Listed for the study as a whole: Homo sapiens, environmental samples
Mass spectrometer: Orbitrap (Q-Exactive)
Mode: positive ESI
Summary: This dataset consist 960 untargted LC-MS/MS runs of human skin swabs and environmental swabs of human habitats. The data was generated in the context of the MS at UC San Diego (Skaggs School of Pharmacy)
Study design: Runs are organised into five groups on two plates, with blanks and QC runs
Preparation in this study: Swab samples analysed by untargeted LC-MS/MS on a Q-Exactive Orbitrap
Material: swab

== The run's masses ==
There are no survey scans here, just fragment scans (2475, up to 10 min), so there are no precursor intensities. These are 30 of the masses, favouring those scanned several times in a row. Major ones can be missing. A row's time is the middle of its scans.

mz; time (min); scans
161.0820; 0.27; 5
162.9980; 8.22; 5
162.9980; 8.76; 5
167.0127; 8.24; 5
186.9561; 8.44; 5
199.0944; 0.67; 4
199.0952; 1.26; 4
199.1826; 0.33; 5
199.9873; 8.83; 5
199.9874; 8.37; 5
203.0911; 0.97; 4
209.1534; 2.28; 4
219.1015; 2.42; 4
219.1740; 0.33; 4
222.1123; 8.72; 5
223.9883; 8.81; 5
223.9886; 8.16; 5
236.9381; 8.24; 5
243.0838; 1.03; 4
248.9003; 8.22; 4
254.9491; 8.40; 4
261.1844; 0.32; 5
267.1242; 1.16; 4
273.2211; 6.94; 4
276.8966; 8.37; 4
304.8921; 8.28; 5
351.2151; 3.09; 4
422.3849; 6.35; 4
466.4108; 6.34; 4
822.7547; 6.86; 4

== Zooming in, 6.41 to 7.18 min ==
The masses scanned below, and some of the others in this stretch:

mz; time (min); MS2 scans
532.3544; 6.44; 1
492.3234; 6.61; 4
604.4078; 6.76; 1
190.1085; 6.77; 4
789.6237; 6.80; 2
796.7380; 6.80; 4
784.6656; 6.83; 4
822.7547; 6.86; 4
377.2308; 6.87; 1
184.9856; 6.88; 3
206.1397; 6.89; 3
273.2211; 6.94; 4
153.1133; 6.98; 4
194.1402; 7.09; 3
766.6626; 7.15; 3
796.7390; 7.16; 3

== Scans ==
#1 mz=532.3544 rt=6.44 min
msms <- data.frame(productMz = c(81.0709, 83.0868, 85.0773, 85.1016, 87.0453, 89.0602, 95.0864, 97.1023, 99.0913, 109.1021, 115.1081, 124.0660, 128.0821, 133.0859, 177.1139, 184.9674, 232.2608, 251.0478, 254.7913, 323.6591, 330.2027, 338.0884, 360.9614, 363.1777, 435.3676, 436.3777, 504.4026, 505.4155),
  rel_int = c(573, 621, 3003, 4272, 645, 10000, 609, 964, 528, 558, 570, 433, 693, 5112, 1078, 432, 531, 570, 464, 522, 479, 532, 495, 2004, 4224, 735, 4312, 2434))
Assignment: Low-mass fragments fit 109.1021 C8H13+, 99.0913 C5H11N2+, 89.0602 C4H9O2+, 85.1016 C6H13+.

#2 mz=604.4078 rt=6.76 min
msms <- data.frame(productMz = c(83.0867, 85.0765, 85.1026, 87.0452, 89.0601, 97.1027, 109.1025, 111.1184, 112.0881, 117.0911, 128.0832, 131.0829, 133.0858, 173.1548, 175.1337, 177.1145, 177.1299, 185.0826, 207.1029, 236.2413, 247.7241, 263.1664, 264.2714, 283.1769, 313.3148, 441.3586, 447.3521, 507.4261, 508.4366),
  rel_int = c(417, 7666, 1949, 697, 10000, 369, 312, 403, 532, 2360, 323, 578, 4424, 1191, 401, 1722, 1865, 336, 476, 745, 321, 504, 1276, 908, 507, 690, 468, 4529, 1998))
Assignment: [M+NH4]+ of C28H58O10S; a weak lead is CCCCCCCCCCCCCCCCOCCOCCOCCOCCOCCOCCOS(=O)(=O)O or something close to it. (p = 0.63) Likely class: Organic sulfuric acids and derivatives.

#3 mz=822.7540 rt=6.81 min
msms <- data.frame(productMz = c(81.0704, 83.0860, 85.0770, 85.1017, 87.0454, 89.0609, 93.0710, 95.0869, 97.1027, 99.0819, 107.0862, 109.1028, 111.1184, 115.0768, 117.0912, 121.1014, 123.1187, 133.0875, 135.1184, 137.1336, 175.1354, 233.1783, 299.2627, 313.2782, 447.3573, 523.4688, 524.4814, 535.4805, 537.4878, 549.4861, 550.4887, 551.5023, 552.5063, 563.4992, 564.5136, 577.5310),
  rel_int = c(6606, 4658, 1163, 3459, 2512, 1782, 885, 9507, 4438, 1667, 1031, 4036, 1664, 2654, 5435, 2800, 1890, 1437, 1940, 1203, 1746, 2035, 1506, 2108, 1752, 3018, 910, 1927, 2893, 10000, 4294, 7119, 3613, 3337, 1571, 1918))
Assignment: Ion formula C51H100NO6+; adduct and structure open.

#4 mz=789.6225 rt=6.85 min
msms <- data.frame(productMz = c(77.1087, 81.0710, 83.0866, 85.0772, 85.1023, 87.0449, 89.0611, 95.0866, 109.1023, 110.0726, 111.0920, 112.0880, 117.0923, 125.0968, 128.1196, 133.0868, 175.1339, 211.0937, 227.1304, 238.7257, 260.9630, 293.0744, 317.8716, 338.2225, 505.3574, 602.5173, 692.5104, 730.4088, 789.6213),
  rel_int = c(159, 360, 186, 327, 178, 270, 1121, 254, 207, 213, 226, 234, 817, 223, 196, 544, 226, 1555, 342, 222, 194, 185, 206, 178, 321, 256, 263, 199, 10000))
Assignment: Ion formula C46H86NaO8+; adduct and structure open. This ion alone may not settle the call.

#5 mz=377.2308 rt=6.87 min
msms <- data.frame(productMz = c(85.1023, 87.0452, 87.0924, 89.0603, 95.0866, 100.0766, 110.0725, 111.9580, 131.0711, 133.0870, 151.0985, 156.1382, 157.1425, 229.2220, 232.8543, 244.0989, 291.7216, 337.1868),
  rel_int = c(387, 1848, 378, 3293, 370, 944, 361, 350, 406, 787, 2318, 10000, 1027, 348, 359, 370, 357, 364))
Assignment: Low-mass fragments fit 100.0766 C5H10NO+, 89.0603 C4H9O2+.

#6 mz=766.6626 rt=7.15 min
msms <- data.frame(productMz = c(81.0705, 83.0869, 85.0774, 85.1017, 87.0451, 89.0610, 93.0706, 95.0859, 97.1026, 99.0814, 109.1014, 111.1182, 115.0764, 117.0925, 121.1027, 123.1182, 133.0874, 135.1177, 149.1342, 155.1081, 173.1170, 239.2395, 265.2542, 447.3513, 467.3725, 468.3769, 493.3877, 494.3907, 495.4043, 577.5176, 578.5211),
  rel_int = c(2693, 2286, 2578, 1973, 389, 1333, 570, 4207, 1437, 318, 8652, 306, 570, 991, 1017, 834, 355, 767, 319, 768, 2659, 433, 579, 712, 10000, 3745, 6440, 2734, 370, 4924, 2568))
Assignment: Low-mass fragments fit 135.1177 C10H15+, 109.1014 C8H13+, 95.0859 C7H11+, 85.1017 C6H13+, 81.0705 C6H9+.

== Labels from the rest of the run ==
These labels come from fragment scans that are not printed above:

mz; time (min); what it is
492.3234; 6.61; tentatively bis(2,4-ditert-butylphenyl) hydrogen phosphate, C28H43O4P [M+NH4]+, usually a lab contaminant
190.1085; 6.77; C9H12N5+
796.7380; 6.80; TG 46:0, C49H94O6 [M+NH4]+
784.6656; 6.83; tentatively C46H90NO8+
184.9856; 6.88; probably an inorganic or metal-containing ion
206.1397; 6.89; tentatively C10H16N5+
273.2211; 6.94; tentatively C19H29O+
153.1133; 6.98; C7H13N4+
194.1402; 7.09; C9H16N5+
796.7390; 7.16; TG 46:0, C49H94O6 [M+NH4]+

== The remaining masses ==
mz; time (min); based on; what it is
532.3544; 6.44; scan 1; unlabelled
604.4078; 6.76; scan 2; tentatively CCCCCCCCCCCCCCCCOCCOCCOCCOCCOCCOCCOS(=O)(=O)O or an isomer, C28H58O10S [M+NH4]+, usually a lab contaminant
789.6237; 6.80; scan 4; probably C46H86NaO8+
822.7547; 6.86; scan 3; probably C51H100NO6+
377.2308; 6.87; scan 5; unlabelled
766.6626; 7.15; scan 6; unlabelled